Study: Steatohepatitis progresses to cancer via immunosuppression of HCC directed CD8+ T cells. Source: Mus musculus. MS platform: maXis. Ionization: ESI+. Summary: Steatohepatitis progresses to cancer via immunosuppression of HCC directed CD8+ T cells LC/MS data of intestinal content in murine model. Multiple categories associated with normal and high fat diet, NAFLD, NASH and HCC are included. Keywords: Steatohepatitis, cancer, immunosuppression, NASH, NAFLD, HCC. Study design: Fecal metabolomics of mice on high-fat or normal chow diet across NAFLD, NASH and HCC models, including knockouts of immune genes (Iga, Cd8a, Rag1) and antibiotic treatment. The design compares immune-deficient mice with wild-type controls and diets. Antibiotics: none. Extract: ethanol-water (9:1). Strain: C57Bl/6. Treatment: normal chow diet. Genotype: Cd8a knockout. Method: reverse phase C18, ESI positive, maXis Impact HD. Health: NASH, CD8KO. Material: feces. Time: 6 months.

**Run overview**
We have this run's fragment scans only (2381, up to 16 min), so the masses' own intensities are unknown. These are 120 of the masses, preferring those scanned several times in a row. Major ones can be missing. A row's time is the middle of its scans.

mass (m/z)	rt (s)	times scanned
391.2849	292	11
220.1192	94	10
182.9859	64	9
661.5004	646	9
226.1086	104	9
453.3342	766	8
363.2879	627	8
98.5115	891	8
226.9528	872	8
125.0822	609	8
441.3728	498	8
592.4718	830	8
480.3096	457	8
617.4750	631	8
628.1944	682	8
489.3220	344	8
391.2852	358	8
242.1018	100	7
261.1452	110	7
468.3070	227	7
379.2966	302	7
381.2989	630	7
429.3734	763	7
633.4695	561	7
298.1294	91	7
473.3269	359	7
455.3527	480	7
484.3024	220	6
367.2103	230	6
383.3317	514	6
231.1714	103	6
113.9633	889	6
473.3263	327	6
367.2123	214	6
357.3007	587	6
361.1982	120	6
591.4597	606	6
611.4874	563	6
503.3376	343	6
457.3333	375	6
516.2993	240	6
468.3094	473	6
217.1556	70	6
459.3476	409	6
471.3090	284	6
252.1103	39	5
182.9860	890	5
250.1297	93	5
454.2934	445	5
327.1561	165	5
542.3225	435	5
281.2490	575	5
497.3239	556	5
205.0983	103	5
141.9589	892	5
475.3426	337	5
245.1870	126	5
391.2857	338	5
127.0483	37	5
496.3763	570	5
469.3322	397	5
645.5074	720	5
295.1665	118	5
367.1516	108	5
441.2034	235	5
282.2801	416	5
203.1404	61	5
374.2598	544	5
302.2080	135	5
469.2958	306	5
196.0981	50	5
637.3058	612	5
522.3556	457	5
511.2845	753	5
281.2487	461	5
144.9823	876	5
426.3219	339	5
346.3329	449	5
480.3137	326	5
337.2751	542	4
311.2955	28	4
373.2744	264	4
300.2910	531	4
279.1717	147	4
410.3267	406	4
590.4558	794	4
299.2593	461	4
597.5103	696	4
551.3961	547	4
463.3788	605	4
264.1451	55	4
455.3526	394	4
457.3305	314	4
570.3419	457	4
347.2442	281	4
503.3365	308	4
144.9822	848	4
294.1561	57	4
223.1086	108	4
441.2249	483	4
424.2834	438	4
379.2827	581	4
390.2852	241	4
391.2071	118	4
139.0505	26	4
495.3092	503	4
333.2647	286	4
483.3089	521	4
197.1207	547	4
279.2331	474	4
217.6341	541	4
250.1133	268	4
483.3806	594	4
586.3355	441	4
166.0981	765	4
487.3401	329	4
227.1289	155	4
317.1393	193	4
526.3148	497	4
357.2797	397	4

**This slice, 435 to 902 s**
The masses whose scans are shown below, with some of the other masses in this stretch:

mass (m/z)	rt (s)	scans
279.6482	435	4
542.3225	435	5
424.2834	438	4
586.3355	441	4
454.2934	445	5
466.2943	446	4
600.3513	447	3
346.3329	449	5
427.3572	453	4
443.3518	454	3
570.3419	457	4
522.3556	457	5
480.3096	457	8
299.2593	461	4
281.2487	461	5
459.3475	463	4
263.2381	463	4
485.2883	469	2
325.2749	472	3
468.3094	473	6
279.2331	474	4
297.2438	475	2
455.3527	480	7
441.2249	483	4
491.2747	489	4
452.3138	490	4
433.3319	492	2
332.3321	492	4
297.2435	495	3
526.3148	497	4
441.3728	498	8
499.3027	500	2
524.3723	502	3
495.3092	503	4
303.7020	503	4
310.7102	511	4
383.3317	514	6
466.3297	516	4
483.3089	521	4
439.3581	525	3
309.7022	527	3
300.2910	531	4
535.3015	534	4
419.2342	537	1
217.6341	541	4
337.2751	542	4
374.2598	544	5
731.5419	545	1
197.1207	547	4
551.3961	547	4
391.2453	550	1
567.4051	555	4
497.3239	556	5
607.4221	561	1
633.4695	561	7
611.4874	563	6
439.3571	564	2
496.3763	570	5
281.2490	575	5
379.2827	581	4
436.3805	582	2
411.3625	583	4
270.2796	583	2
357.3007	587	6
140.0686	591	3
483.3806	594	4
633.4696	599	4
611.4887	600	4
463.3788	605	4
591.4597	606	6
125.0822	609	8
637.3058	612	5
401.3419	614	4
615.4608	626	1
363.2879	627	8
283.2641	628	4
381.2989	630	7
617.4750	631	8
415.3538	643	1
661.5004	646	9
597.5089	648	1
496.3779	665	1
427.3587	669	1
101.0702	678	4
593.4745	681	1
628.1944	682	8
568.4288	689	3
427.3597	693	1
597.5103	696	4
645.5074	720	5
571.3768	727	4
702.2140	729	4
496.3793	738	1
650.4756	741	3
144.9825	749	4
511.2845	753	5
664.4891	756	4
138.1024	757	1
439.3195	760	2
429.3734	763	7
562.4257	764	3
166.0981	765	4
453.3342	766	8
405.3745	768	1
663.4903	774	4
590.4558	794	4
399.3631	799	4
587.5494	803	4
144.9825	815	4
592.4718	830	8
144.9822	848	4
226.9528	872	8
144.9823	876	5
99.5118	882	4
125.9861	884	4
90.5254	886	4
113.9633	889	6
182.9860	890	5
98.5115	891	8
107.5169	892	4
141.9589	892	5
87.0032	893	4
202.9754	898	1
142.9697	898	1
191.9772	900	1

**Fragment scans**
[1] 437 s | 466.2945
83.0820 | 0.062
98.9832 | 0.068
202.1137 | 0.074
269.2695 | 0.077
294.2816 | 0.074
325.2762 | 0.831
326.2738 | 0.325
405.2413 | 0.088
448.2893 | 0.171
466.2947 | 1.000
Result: LPE 17:1, C22H44NO7P, [M+H]+; lysophosphatidylethanolamine by its class-specific fragments.
Annotated peaks:
466.2947 C22H45NO7P+ (precursor)
405.2413 C20H38O6P+ loss of C2H7NO

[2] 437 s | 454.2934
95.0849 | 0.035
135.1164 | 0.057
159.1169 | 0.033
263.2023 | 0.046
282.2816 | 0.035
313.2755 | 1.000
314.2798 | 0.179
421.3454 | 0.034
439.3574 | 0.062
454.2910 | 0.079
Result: Fragments are those of a lysophosphatidylethanolamine. Mass fits LPE 16:0, C21H44NO7P, as [M+H]+. The spectrum gives chain length, not branching or attachment site.
Annotated peaks:
454.2910 C21H45NO7P+ (precursor)
313.2755 C19H37O3+
135.1164 C10H15+

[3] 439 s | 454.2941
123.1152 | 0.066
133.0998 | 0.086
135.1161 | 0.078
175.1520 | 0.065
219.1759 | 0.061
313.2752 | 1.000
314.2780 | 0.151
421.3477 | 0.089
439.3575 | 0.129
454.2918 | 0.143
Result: Lipid: LPE 16:0 (C21H44NO7P, [M+H]+).
Annotated peaks:
454.2918 C21H45NO7P+ (precursor)
313.2752 C19H37O3+
219.1759 C15H23O+
135.1161 C10H15+

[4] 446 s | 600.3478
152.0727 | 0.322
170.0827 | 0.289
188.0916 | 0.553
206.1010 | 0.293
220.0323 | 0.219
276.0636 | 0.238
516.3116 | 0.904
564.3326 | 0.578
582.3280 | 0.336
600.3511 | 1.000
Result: No confident formula. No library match.

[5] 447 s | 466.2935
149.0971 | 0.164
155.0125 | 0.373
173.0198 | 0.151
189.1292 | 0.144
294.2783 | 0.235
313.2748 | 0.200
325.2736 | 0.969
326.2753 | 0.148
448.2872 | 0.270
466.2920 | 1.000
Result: [M+H]+ of LPE 17:1, C22H44NO7P (rule-based lipid annotation).
Annotated peaks:
466.2920 C22H45NO7P+ (precursor)
325.2736 C20H37O3+
313.2748 C19H37O3+
294.2783 C19H36NO+
149.0971 C10H13O+

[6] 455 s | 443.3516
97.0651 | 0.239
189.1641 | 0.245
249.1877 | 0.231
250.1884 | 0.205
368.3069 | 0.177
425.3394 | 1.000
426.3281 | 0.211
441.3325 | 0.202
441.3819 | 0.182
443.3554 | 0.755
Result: Tentative composition C29H47O3+.

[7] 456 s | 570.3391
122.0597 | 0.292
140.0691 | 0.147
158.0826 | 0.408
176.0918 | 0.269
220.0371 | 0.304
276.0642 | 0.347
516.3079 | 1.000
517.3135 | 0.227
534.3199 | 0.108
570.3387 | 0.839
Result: Mass differences fit 2 H2O to 534.3199, 3 H2O to 516.3079. No confident formula. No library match.

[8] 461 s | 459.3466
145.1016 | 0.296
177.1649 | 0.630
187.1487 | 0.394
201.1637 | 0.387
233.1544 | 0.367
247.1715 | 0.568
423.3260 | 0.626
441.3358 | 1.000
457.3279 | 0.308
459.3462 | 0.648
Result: The ion is C29H47O4+. Class: Prenol lipids.
Annotated peaks:
459.3462 C29H47O4+ (precursor)
441.3358 C29H45O3+ loss of H2O
423.3260 C29H43O2+ loss of 2 H2O
233.1544 C15H21O2+
201.1637 C15H21+
187.1487 C14H19+
177.1649 C13H21+
145.1016 C11H13+

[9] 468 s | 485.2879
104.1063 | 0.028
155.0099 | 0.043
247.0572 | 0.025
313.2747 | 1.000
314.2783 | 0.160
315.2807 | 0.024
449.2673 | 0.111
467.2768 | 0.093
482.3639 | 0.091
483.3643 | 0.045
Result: Lipid LPG 16:0 (C22H45O9P, [M+H]+); chains and positions are not fixed.
Annotated peaks:
467.2768 C22H44O8P+ loss of H2O
449.2673 C22H42O7P+ loss of 2 H2O
313.2747 C19H37O3+
155.0099 C3H8O5P+

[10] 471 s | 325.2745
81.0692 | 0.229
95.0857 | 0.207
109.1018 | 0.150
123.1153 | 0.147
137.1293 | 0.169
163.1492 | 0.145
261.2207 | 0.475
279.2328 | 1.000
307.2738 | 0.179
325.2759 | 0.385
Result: The ion is C20H37O3+. Class: Fatty Acyls.
Annotated peaks:
325.2759 C20H37O3+ (precursor)
279.2328 C18H31O2+ loss of C2H6O
261.2207 C18H29O+
163.1492 C12H19+
109.1018 C8H13+
95.0857 C7H11+
81.0692 C6H9+

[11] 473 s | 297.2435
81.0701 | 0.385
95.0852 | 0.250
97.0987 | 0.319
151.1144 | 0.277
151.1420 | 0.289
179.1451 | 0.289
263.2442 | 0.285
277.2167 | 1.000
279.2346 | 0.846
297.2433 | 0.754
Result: The ion is C18H33O3+.

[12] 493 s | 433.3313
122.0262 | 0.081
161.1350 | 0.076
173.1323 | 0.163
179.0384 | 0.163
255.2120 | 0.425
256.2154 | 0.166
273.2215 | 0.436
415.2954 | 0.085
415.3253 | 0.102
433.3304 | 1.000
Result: The ion is C27H45O4+.

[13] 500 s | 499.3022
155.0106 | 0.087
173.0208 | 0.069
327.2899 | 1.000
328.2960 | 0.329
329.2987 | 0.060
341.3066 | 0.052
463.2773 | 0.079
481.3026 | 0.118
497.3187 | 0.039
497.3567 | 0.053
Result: A weak lead: LPG 17:0, C23H47O9P, [M+H]+.
Annotated peaks:
341.3066 C21H41O3+
327.2899 C20H39O3+
173.0208 C3H10O6P+
155.0106 C3H8O5P+

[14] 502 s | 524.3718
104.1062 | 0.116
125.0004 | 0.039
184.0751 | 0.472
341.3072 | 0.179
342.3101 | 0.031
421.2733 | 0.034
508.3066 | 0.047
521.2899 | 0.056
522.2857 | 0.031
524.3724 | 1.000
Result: Lipid: LPC 18:0 (C26H54NO7P, [M+H]+).
Annotated peaks:
524.3724 C26H55NO7P+ (precursor)
421.2733 C21H42O6P+
341.3072 C21H41O3+
184.0751 C12H10NO+
125.0004 C2H6O4P+
104.1062 C5H14NO+

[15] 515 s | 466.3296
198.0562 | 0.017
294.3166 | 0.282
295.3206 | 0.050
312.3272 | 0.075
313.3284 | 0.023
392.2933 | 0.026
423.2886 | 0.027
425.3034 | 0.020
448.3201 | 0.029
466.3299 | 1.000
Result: C23H49NO6P+; most likely C23H48NO6P as [M+H]+. No structure assigned. Class: Glycerophospholipids.
Possible structures for C23H48NO6P [M+H]+ (probability):
CCCCCCCCC=CCCCCCCCCNCCOP(=O)(O)OCC(O)CO (in silico): 0.09
something else: 0.91
Annotated peaks:
466.3299 C23H49NO6P+ (precursor)
448.3201 C23H47NO5P+ loss of H2O
425.3034 C21H46O6P+ loss of C2H3N
423.2886 C21H44O6P+ loss of C2H5N
392.2933 C20H43NO4P+ loss of C3H6O2
312.3272 C20H42NO+
294.3166 C20H40N+

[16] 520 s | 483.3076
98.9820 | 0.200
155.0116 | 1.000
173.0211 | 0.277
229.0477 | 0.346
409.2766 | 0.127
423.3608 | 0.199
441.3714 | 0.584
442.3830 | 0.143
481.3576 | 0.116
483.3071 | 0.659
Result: No confident formula. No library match.

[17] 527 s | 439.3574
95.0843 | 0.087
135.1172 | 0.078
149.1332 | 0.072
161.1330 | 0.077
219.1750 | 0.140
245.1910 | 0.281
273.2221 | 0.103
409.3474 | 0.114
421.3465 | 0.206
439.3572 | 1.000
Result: The ion is C30H47O2+.
Annotated peaks:
439.3572 C30H47O2+ (precursor)
421.3465 C30H45O+ loss of H2O
409.3474 C29H45O+ loss of CH2O
273.2221 C19H29O+
245.1910 C17H25O+
219.1750 C15H23O+
161.1330 C12H17+
149.1332 C11H17+
135.1172 C10H15+

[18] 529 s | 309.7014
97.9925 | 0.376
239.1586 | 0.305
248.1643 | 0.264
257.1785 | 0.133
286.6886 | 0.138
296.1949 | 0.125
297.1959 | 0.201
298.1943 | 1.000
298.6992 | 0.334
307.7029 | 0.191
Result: No confident formula. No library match.

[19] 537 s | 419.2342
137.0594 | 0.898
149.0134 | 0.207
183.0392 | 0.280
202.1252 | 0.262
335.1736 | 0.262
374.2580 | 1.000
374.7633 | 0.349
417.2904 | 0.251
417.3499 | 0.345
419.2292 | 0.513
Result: No confident formula. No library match.

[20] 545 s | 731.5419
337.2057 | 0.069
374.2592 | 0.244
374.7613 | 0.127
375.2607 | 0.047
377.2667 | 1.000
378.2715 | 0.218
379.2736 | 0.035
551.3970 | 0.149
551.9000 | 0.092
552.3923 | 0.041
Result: The ion is C42H76NaO8+.
Annotated peaks:
551.3970 C32H55O7+
377.2667 C21H38NaO4+

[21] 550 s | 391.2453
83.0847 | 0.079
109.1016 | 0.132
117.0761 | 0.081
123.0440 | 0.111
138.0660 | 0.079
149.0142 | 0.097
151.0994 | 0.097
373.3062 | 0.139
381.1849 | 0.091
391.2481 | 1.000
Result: Low-mass fragments fit 138.0660 C6H8N3O+, 109.1016 C8H13+, 83.0847 C6H11+. No confident formula. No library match.

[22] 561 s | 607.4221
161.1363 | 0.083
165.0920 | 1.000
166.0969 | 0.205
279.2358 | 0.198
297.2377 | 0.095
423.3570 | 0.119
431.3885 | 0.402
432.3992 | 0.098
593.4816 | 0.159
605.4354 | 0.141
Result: The ion is C35H59O8+. Class: Prenol lipids.
Annotated peaks:
431.3885 C29H51O2+
165.0920 C10H13O2+

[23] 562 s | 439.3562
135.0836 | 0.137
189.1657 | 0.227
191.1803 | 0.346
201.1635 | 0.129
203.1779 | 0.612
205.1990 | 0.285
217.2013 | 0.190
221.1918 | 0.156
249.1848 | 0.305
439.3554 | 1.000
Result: The ion is C30H47O2+.

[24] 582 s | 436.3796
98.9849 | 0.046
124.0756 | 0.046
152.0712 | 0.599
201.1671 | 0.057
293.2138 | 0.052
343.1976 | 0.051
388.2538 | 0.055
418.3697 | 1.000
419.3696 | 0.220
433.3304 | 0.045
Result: The ion is C27H50NO3+.
Annotated peaks:
418.3697 C27H48NO2+ loss of H2O
152.0712 C8H10NO2+
124.0756 C7H10NO+

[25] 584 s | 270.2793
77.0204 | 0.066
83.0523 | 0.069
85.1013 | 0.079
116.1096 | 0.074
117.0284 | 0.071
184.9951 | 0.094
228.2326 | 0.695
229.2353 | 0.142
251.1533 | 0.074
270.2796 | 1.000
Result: C17H36NO+; most likely C17H35NO as [M+H]+. No structure assigned.
Possible structures for C17H35NO [M+H]+ (probability):
N-propyltetradecanamide, CCCCCCCCCCCCCC(=O)NCCC: 0.17
N-(propan-2-yl)tetradecanamide, CCCCCCCCCCCCCC(=O)NC(C)C: 0.04
something else: 0.79
Annotated peaks:
270.2796 C17H36NO+ (precursor)
228.2326 C14H30NO+ loss of C3H6
85.1013 C6H13+

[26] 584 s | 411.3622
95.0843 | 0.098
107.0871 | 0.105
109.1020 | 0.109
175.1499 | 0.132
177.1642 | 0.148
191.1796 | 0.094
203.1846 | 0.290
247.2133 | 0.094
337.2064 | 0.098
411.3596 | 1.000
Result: Low-mass fragments fit 109.1020 C8H13+. No confident formula. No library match.

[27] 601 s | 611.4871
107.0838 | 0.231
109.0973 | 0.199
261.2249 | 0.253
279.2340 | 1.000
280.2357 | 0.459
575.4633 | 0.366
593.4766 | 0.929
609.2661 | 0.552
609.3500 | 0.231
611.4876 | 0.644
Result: Tentative composition C36H67O7+. This scan alone may not settle the call.

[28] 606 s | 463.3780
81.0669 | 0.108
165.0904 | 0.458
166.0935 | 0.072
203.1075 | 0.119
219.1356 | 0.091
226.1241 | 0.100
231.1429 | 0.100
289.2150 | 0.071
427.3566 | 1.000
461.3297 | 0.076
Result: The ion is C29H51O4+.
Annotated peaks:
427.3566 C29H47O2+ loss of 2 H2O
289.2150 C19H29O2+
203.1075 C13H15O2+
165.0904 C10H13O2+

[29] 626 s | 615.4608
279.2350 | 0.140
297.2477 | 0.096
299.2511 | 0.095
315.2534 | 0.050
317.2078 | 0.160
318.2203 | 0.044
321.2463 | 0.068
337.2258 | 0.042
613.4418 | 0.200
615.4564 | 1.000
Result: Tentative composition C36H64NaO6+.

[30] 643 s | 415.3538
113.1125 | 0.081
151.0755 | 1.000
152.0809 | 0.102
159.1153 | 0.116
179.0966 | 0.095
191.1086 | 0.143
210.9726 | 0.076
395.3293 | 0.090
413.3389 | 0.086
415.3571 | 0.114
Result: Tentative formulas, best first: C23H47N2O4+ 0.11. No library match.

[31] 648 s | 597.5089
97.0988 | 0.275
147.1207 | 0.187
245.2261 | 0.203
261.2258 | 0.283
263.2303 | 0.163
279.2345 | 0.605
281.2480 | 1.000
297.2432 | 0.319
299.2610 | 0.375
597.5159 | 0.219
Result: Tentative composition C36H69O6+.

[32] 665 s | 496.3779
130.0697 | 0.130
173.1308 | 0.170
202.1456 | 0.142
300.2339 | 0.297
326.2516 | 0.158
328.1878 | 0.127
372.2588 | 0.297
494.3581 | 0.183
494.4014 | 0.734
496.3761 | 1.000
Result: Tentative composition C32H50NO3+. This scan alone may not settle the call.

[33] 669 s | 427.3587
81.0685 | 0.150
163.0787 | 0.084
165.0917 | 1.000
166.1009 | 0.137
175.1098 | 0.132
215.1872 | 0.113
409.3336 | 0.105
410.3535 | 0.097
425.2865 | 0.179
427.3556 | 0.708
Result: Tentative composition C29H47O2+.
Possible structures for C29H46O2 [M+H]+ (probability):
CC(C)=CCCC(C)=CCCC(C)CCCC1(C)CCc2c(C)c(O)c(C)c(C)c2O1: 0.18
CC(C)=CCCC(C)=CCCC(C)=CCCC(C)CCc1c(C)c(O)c(C)c(C)c1O: 0.05
something else: 0.77
Annotated peaks:
427.3556 C29H47O2+ (precursor)
165.0917 C10H13O2+

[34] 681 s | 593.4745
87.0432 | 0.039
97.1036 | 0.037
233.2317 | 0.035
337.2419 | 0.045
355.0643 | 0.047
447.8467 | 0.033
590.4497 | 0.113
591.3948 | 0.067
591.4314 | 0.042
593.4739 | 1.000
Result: No confident formula. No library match.

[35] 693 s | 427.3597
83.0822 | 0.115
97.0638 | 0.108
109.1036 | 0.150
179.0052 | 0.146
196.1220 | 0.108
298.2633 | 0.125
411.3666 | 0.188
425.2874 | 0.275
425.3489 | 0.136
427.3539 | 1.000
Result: No confident formula. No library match.

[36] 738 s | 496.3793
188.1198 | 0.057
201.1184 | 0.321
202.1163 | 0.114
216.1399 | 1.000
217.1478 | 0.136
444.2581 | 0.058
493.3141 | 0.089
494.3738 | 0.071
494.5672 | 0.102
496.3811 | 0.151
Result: Tentative composition C32H50NO3+. This scan alone may not settle the call.

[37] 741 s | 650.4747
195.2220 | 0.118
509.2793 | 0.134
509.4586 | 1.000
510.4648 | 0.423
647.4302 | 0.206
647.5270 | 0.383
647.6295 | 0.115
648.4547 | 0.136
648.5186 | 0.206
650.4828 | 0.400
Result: Lipid: PE 29:0 (C34H68NO8P, [M+H]+). Only the total of carbons and double bonds is known.
Annotated peaks:
650.4828 C34H69NO8P+ (precursor)
509.4586 C32H61O4+

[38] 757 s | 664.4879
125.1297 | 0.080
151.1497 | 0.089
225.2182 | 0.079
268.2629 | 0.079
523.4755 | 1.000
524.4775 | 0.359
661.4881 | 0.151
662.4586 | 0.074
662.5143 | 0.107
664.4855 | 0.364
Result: The ion is C35H71NO8P+. Class: Glycerophospholipids. This scan alone may not settle the call.
Annotated peaks:
664.4855 C35H71NO8P+ (precursor)
523.4755 C33H63O4+
268.2629 C17H34NO+

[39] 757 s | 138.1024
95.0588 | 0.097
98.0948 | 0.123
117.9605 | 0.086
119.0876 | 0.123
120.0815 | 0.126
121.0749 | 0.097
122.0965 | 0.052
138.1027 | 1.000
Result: C7H12N3+; most likely C7H11N3 as [M+H]+. No structure assigned.

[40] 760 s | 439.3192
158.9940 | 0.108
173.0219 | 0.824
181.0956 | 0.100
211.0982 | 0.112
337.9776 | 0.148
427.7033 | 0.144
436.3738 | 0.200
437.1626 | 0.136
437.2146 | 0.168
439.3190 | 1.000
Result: Tentative composition C27H44NaO3+.

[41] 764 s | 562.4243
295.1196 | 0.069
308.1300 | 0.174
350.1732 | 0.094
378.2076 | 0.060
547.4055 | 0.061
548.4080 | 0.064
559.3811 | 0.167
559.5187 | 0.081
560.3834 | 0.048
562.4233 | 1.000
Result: No confident formula. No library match.

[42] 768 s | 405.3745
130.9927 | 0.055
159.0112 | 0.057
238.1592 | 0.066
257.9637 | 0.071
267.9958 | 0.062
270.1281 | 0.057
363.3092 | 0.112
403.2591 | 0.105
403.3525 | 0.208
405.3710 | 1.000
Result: Tentative composition C27H49O2+. This scan alone may not settle the call.

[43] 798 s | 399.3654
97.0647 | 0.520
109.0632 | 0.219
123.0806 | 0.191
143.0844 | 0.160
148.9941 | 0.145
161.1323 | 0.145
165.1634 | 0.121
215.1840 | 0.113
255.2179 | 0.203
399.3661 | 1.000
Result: Low-mass fragments fit 165.1634 C12H21+, 161.1323 C12H17+. No confident formula. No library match.

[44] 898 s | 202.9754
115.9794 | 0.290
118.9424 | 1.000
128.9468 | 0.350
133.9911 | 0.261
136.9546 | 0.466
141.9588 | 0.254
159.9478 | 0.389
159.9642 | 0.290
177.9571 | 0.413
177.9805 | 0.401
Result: Reads as inorganic or metal-containing ion.

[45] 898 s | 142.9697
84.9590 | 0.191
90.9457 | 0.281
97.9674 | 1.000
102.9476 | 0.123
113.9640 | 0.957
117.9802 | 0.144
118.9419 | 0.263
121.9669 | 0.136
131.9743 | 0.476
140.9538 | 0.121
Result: Reads as inorganic or metal-containing ion.

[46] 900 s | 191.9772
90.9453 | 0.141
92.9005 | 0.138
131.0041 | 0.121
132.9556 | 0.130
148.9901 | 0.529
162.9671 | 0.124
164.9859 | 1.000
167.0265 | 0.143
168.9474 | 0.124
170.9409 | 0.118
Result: Reads as inorganic or metal-containing ion.

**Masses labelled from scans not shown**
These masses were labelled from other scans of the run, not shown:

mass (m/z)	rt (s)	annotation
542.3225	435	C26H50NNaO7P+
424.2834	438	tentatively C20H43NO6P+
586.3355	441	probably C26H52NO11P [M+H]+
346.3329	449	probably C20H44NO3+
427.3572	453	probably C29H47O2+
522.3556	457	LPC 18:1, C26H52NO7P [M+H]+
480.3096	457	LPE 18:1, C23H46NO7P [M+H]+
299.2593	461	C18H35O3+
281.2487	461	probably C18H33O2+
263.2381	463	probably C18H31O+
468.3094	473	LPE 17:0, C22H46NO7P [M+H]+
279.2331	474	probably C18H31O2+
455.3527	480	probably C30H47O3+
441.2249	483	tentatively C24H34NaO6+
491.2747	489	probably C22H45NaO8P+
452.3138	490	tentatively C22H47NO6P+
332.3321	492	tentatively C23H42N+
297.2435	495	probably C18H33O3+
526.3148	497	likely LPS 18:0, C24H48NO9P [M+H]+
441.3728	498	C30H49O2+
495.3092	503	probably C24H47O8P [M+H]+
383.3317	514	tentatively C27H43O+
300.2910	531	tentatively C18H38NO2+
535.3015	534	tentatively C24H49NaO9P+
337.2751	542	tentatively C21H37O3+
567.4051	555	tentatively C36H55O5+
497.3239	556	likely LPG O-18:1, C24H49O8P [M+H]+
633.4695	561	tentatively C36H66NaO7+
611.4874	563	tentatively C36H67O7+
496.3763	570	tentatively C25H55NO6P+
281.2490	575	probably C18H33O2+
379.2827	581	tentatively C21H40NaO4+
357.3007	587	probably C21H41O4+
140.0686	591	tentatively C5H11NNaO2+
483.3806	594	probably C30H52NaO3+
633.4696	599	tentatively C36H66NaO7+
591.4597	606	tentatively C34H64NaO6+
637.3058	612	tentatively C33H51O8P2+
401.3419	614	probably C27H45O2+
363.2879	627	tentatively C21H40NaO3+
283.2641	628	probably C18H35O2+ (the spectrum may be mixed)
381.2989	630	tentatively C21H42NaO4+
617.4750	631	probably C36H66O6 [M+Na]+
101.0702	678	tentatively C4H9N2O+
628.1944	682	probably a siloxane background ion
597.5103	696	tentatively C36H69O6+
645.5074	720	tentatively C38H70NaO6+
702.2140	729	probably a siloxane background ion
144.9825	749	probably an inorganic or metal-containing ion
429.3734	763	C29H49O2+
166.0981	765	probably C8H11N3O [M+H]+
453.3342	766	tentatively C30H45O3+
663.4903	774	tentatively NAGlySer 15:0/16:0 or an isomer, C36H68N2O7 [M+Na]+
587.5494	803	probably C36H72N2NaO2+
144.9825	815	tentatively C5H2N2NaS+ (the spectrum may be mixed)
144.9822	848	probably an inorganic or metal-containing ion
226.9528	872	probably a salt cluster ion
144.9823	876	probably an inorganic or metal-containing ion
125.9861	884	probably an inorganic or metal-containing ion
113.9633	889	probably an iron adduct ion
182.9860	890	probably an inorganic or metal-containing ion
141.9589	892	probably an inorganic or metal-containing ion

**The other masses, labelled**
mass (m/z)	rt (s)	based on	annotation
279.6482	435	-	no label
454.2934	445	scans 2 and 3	LPE 16:0, C21H44NO7P [M+H]+
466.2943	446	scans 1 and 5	LPE 17:1, C22H44NO7P [M+H]+
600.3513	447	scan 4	no label
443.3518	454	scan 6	tentatively C29H47O3+
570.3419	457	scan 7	no label
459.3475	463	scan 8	C29H47O4+
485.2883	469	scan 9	LPG 16:0, C22H45O9P [M+H]+
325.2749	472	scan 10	C20H37O3+
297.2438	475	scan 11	probably C18H33O3+
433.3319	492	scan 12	probably C27H45O4+
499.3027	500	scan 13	tentatively LPG 17:0, C23H47O9P [M+H]+
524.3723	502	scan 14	LPC 18:0, C26H54NO7P [M+H]+
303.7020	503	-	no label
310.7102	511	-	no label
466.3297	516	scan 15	probably C23H48NO6P [M+H]+
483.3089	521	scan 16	no label
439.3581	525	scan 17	C30H47O2+
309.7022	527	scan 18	no label
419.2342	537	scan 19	no label
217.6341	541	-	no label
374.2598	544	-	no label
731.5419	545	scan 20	C42H76NaO8+
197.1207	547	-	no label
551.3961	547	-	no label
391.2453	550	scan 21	no label
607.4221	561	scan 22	C35H59O8+
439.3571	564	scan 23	probably C30H47O2+
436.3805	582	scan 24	C27H50NO3+
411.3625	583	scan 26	no label
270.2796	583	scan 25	probably C17H35NO [M+H]+
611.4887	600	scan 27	tentatively C36H67O7+
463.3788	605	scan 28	C29H51O4+
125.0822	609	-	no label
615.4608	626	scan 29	tentatively C36H64NaO6+
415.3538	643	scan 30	no label
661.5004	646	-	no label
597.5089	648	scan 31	tentatively C36H69O6+
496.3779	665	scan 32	tentatively C32H50NO3+
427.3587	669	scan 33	tentatively C29H47O2+
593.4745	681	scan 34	no label
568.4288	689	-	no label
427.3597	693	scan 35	no label
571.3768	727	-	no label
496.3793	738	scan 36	tentatively C32H50NO3+
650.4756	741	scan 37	PE 29:0, C34H68NO8P [M+H]+
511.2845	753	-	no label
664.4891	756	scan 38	probably C35H71NO8P+
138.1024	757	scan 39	probably C7H11N3 [M+H]+
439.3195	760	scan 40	tentatively C27H44NaO3+
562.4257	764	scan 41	no label
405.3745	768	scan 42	tentatively C27H49O2+
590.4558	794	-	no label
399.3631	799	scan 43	no label
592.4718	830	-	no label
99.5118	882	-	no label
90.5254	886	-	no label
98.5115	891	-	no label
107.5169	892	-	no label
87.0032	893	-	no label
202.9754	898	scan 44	probably an inorganic or metal-containing ion
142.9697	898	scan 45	probably an inorganic or metal-containing ion
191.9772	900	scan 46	probably an inorganic or metal-containing ion